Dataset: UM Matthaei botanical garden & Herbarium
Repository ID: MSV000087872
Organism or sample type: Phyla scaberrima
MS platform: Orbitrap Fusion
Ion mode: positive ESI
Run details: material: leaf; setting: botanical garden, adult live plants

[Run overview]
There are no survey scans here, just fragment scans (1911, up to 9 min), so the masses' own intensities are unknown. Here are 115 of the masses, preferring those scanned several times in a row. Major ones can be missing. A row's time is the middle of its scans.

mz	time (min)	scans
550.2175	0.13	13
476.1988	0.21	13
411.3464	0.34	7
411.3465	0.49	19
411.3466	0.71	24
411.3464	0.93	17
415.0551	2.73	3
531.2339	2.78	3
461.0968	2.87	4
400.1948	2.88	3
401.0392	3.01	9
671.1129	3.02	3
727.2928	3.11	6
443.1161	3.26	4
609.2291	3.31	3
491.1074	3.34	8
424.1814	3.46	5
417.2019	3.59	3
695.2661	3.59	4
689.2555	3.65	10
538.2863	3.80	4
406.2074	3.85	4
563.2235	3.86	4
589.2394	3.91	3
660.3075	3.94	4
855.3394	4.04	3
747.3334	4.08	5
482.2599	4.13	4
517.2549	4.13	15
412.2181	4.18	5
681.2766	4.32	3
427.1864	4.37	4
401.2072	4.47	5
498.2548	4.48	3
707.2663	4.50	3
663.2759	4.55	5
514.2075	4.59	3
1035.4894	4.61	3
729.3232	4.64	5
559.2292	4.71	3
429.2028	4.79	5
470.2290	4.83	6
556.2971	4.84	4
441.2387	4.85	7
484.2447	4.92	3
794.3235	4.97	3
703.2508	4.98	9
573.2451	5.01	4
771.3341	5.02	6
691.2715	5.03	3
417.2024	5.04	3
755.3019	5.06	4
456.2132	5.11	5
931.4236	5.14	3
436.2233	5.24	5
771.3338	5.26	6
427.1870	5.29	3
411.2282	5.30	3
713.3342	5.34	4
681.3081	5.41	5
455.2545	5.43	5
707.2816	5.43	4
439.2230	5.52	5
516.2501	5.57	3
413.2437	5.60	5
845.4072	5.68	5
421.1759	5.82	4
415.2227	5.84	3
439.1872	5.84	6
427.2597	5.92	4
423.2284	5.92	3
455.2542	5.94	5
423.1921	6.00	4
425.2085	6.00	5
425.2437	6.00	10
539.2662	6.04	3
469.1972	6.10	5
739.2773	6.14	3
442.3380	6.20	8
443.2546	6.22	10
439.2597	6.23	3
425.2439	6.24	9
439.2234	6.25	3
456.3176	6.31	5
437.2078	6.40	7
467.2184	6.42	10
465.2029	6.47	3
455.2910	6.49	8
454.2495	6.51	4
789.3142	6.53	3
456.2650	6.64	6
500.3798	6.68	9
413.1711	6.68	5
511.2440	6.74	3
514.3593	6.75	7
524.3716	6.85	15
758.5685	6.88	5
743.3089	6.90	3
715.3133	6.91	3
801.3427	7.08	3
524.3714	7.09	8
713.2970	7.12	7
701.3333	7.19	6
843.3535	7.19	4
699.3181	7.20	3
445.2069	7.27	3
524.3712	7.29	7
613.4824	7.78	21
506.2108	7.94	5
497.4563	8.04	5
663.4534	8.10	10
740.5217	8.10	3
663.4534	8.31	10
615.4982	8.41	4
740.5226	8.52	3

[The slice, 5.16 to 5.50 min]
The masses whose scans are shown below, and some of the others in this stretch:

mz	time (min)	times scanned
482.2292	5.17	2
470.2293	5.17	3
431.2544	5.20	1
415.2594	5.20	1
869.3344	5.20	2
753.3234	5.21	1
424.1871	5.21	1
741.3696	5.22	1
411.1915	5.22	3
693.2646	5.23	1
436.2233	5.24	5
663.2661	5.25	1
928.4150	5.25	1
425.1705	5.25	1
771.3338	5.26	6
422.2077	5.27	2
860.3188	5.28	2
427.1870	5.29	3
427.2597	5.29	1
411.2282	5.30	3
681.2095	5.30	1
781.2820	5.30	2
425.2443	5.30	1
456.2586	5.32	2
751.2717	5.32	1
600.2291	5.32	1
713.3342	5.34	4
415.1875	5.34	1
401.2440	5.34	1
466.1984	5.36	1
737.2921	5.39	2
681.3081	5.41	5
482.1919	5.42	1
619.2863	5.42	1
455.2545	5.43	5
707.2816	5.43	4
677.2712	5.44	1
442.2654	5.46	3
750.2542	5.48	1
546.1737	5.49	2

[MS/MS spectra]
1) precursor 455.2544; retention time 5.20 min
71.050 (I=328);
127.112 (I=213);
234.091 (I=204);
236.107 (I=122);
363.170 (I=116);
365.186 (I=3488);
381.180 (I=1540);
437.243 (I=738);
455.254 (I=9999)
Tentative composition C26H35N2O5+.
Peaks:
71.050 = C4H7O+
127.112 = C8H15O+
234.091 = C16H12NO+
365.186 = C22H25N2O3+ (C4H10O2 lost)
381.180 = C22H25N2O4+ (C4H10O lost)
437.243 = C26H33N2O4+ (H2O lost)
455.254 = C26H35N2O5+ (precursor)

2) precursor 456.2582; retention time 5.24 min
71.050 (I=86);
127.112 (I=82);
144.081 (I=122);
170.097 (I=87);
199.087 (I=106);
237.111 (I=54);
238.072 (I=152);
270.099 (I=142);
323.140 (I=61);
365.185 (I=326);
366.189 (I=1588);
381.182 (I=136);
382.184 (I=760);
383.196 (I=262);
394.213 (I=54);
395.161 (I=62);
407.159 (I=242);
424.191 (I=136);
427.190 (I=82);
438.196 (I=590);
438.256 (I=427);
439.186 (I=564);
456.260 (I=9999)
Tentative composition C26H35N2O5+. What was isolated is the M+1 isotope of that ion.

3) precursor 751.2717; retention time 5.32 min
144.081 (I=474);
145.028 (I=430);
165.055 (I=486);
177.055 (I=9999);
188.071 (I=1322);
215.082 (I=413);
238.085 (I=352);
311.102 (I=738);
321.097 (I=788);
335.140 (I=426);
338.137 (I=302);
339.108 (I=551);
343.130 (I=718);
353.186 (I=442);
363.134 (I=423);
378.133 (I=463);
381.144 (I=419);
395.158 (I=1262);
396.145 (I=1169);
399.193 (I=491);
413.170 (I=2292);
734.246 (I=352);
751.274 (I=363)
Candidate ion formulas, none certain: C39H47N2O9S2+ 0.10. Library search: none.

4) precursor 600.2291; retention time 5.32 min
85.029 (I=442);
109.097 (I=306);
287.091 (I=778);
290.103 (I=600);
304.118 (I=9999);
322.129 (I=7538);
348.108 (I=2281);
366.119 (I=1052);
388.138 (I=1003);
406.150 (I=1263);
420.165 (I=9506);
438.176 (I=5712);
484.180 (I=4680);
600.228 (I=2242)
Tentative composition C27H38NO14+.
Peaks:
85.029 = C4H5O2+
287.091 = C16H15O5+
290.103 = C15H16NO5+
304.118 = C16H18NO5+
322.129 = C16H20NO6+
348.108 = C17H18NO7+
366.119 = C17H20NO8+
388.138 = C20H22NO7+
406.150 = C20H24NO8+
420.165 = C21H26NO8+
438.176 = C21H28NO9+
484.180 = C22H30NO11+
600.228 = C27H38NO14+ (precursor)

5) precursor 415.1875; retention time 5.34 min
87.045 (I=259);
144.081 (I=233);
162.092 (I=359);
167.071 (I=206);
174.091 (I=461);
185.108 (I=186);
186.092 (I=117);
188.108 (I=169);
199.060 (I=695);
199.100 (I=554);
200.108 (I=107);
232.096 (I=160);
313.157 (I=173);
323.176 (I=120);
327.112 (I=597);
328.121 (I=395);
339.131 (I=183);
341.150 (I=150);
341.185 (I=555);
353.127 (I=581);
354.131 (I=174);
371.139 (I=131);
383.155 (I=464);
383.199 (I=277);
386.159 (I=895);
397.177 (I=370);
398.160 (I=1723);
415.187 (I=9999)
Precursor loses NH3 to 398.160, H2O to 397.177. Low-mass fragments fit 174.091 C11H12NO+, 167.071 C9H11O3+, 144.081 C10H10N+. Formula: undetermined. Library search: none.

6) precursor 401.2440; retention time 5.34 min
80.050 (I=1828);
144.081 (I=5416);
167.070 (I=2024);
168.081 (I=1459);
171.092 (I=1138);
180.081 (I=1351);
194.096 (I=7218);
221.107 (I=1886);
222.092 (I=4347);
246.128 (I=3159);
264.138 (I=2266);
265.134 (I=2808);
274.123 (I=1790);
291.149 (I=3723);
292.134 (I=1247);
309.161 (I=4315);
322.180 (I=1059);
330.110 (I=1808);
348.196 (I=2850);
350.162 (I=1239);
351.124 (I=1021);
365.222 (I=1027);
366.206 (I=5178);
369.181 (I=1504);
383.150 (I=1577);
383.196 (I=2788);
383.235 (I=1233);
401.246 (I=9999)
Low-mass fragments fit 171.092 C11H11N2+, 144.081 C10H10N+. Candidate ion formulas, none certain: C23H33N2O4+ 0.48. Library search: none.

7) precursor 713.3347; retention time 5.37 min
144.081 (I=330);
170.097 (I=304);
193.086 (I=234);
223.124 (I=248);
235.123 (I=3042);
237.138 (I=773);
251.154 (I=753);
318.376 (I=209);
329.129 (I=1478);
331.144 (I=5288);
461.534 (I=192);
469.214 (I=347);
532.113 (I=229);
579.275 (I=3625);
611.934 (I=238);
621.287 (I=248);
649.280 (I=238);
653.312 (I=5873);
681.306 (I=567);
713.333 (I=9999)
Low-mass fragments fit 170.097 C12H12N+, 144.081 C10H10N+. Candidate ion formulas, none certain: C30H53N2O17+ 0.20. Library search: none.

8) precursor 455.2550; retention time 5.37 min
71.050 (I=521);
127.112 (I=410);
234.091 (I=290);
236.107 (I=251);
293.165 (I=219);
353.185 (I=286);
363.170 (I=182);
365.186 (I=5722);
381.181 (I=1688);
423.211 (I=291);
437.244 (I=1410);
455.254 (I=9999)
Tentative composition C26H35N2O5+.
Peaks:
71.050 = C4H7O+
127.112 = C8H15O+
234.091 = C16H12NO+
236.107 = C16H14NO+
365.186 = C22H25N2O3+ (C4H10O2 lost)
381.181 = C22H25N2O4+ (C4H10O lost)
437.244 = C26H33N2O4+ (H2O lost)
455.254 = C26H35N2O5+ (precursor)

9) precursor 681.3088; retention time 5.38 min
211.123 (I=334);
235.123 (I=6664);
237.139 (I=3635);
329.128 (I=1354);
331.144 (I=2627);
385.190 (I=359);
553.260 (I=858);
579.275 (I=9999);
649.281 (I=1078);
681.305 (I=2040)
Tentative composition C32H50NaO14+. A better scan would help confirm this.

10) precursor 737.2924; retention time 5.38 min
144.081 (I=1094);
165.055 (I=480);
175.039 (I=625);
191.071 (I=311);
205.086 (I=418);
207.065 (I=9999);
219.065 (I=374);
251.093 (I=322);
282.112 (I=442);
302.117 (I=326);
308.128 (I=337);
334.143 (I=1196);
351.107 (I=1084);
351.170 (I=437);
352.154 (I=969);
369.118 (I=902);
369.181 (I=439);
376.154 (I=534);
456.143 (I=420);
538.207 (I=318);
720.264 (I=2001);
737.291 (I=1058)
Tentative composition C38H45N2O13+. This ion alone may not settle the call.
Peaks:
144.081 = C10H10N+
165.055 = C9H9O3+
175.039 = C10H7O3+
205.086 = C12H13O3+
207.065 = C11H11O4+
282.112 = C17H16NO3+
334.143 = C21H20NO3+
351.107 = C17H19O8+
351.170 = C21H23N2O3+
352.154 = C21H22NO4+
369.118 = C17H21O9+
369.181 = C21H25N2O4+
376.154 = C23H22NO4+
720.264 = C38H42NO13+ (NH3 lost)
737.291 = C38H45N2O13+ (precursor)

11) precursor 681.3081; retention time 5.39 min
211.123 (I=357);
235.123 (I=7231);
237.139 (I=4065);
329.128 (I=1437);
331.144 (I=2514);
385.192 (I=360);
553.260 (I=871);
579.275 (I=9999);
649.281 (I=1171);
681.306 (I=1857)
Tentative composition C32H50NaO14+. A better scan would help confirm this.

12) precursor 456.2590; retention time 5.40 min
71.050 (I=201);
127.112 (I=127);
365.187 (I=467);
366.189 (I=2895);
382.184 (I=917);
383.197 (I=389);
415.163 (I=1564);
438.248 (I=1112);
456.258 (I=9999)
Tentative composition C26H35N2O5+. What was isolated is the M+1 isotope of that ion.

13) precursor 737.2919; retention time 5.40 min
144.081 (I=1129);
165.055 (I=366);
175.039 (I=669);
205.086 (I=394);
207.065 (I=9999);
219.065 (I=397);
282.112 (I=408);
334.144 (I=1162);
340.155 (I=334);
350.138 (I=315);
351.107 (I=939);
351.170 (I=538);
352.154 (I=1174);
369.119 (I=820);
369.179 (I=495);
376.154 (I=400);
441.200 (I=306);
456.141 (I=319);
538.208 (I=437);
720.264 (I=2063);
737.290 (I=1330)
Tentative composition C38H45N2O13+. This ion alone may not settle the call.
Peaks:
144.081 = C10H10N+
175.039 = C10H7O3+
207.065 = C11H11O4+
282.112 = C17H16NO3+
334.144 = C21H20NO3+
351.107 = C17H19O8+
351.170 = C21H23N2O3+
352.154 = C21H22NO4+
369.119 = C17H21O9+
376.154 = C23H22NO4+
538.208 = C29H32NO9+
720.264 = C38H42NO13+ (NH3 lost)
737.290 = C38H45N2O13+ (precursor)

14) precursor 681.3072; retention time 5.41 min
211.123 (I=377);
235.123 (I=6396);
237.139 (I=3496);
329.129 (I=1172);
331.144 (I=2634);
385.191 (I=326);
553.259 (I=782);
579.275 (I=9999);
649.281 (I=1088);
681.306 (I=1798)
Tentative composition C32H50NaO14+. A better scan would help confirm this.

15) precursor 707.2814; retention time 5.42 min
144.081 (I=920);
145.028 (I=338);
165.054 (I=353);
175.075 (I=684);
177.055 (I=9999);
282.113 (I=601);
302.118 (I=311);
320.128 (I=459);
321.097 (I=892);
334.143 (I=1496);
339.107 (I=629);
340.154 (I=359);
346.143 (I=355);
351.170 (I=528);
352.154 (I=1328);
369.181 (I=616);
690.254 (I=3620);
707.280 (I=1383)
Likely formula C37H42N2O12 ([M+H]+, ion C37H43N2O12+). Likely class: Prenol lipids.
Peaks:
144.081 = C10H10N+
175.075 = C11H11O2+
177.055 = C10H9O3+
282.113 = C17H16NO3+
320.128 = C20H18NO3+
321.097 = C16H17O7+
334.143 = C21H20NO3+
339.107 = C16H19O8+
351.170 = C21H23N2O3+
352.154 = C21H22NO4+
369.181 = C21H25N2O4+
690.254 = C37H40NO12+ (NH3 lost)
707.280 = C37H43N2O12+ (precursor)
Structure candidates for C37H42N2O12 [M+H]+, most likely first:
C=CC1C(OC2OC(COC(=O)C=Cc3ccc(O)c(OC)c3)C(O)C(O)C2O)OC=C(C(=O)OC)C1CC1NCCc2c1[nH]c1ccccc21 (in silico) 0.09
C=CC1C(OC2OC(CO)C(O)C(O)C2OC(=O)C=Cc2ccc(O)c(OC)c2)OC=C(C(=O)OC)C1CC1NCCc2c1[nH]c1ccccc21 (in silico) 0.05
something else 0.86

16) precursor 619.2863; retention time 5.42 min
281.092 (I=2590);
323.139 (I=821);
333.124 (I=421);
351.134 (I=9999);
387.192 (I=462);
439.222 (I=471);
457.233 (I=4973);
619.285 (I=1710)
Tentative composition C31H43N2O11+. This ion alone may not settle the call.
Peaks:
281.092 = C16H13N2O3+
323.139 = C19H19N2O3+
333.124 = C20H17N2O3+
351.134 = C20H19N2O4+
387.192 = C21H27N2O5+
439.222 = C25H31N2O5+
457.233 = C25H33N2O6+
619.285 = C31H43N2O11+ (precursor)

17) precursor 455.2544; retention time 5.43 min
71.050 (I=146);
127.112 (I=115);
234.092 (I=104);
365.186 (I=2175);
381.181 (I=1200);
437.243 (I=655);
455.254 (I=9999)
Tentative composition C26H35N2O5+.
Peaks:
71.050 = C4H7O+
127.112 = C8H15O+
234.092 = C16H12NO+
365.186 = C22H25N2O3+ (C4H10O2 lost)
381.181 = C22H25N2O4+ (C4H10O lost)
437.243 = C26H33N2O4+ (H2O lost)
455.254 = C26H35N2O5+ (precursor)

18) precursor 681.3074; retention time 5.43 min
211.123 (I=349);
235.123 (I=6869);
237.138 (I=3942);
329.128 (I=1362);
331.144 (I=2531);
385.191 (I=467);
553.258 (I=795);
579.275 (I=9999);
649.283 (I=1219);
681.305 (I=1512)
Composition C32H50NaO14+; not identified further. A better scan would help confirm this.

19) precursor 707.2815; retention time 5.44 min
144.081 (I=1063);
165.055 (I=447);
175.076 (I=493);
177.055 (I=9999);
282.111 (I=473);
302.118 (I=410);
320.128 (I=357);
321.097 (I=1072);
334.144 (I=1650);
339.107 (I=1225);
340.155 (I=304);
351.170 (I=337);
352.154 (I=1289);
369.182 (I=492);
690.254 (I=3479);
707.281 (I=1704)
Likely formula C37H42N2O12 ([M+H]+, ion C37H43N2O12+). Likely class: Prenol lipids.
Peaks:
144.081 = C10H10N+
165.055 = C9H9O3+
175.076 = C11H11O2+
177.055 = C10H9O3+
302.118 = C20H16NO2+
321.097 = C16H17O7+
334.144 = C21H20NO3+
339.107 = C16H19O8+
352.154 = C21H22NO4+
369.182 = C21H25N2O4+
690.254 = C37H40NO12+ (NH3 lost)
707.281 = C37H43N2O12+ (precursor)
Structure candidates for C37H42N2O12 [M+H]+, most likely first:
C=CC1C(OC2OC(COC(=O)C=Cc3ccc(O)c(OC)c3)C(O)C(O)C2O)OC=C(C(=O)OC)C1CC1NCCc2c1[nH]c1ccccc21 (in silico) 0.09
C=CC1C(OC2OC(CO)C(O)C(O)C2OC(=O)C=Cc2ccc(O)c(OC)c2)OC=C(C(=O)OC)C1CC1NCCc2c1[nH]c1ccccc21 (in silico) 0.05
something else 0.86

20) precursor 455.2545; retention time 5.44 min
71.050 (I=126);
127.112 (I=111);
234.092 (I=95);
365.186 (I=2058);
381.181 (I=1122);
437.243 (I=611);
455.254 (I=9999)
Tentative composition C26H35N2O5+.
Peaks:
71.050 = C4H7O+
127.112 = C8H15O+
234.092 = C16H12NO+
365.186 = C22H25N2O3+ (C4H10O2 lost)
381.181 = C22H25N2O4+ (C4H10O lost)
437.243 = C26H33N2O4+ (H2O lost)
455.254 = C26H35N2O5+ (precursor)

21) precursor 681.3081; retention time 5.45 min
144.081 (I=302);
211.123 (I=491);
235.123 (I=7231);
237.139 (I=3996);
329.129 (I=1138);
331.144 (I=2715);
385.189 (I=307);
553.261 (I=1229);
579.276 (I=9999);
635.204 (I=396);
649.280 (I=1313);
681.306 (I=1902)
Composition C32H50NaO14+; not identified further. A better scan would help confirm this.

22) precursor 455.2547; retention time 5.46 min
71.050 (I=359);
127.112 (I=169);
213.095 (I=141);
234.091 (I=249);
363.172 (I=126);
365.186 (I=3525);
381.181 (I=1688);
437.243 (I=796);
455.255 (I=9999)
Tentative composition C26H35N2O5+.
Peaks:
71.050 = C4H7O+
127.112 = C8H15O+
234.091 = C16H12NO+
365.186 = C22H25N2O3+ (C4H10O2 lost)
381.181 = C22H25N2O4+ (C4H10O lost)
437.243 = C26H33N2O4+ (H2O lost)
455.255 = C26H35N2O5+ (precursor)

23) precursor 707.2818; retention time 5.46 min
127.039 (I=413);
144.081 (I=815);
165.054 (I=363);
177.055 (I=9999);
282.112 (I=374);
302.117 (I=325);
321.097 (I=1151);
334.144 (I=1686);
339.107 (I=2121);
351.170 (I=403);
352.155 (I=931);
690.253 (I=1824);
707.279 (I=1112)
Likely formula C37H42N2O12 ([M+H]+, ion C37H43N2O12+). Likely class: Prenol lipids.
Peaks:
127.039 = C6H7O3+
144.081 = C10H10N+
177.055 = C10H9O3+
321.097 = C16H17O7+
334.144 = C21H20NO3+
339.107 = C16H19O8+
351.170 = C21H23N2O3+
352.155 = C21H22NO4+
690.253 = C37H40NO12+ (NH3 lost)
707.279 = C37H43N2O12+ (precursor)
Structure candidates for C37H42N2O12 [M+H]+, most likely first:
C=CC1C(OC2OC(COC(=O)C=Cc3ccc(O)c(OC)c3)C(O)C(O)C2O)OC=C(C(=O)OC)C1CC1NCCc2c1[nH]c1ccccc21 (in silico) 0.09
C=CC1C(OC2OC(CO)C(O)C(O)C2OC(=O)C=Cc2ccc(O)c(OC)c2)OC=C(C(=O)OC)C1CC1NCCc2c1[nH]c1ccccc21 (in silico) 0.05
something else 0.86

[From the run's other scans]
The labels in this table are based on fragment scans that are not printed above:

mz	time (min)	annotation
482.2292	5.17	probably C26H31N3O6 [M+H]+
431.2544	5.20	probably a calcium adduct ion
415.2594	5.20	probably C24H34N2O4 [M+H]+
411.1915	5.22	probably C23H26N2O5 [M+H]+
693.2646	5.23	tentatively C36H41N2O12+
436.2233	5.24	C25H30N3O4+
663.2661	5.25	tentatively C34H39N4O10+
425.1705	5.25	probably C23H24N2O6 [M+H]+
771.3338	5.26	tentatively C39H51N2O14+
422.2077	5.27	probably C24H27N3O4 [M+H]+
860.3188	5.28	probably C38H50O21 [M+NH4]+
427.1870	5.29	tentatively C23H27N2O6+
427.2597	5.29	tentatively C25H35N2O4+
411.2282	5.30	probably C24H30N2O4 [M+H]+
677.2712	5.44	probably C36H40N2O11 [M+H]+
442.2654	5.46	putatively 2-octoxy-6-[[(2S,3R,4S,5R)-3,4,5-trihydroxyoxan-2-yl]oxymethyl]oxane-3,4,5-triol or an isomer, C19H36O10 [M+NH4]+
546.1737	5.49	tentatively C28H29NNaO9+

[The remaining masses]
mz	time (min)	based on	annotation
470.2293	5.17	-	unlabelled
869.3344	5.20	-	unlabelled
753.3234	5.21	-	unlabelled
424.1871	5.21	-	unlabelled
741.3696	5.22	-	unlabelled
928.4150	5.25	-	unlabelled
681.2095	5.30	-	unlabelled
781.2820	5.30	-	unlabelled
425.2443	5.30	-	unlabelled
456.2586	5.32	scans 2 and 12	perhaps an isotope peak of C26H35N2O5+
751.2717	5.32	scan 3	unlabelled
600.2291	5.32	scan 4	tentatively C27H38NO14+
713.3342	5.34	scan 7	unlabelled
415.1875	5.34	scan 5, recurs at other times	unlabelled (perhaps background, or a peak's tail)
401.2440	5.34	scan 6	unlabelled
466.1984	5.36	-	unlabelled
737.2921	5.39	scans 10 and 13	tentatively C38H45N2O13+
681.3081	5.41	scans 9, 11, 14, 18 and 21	tentatively C32H50NaO14+
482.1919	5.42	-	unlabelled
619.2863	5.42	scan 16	tentatively C31H43N2O11+
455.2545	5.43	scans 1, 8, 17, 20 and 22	tentatively C26H35N2O5+
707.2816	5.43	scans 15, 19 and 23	probably C37H42N2O12 [M+H]+
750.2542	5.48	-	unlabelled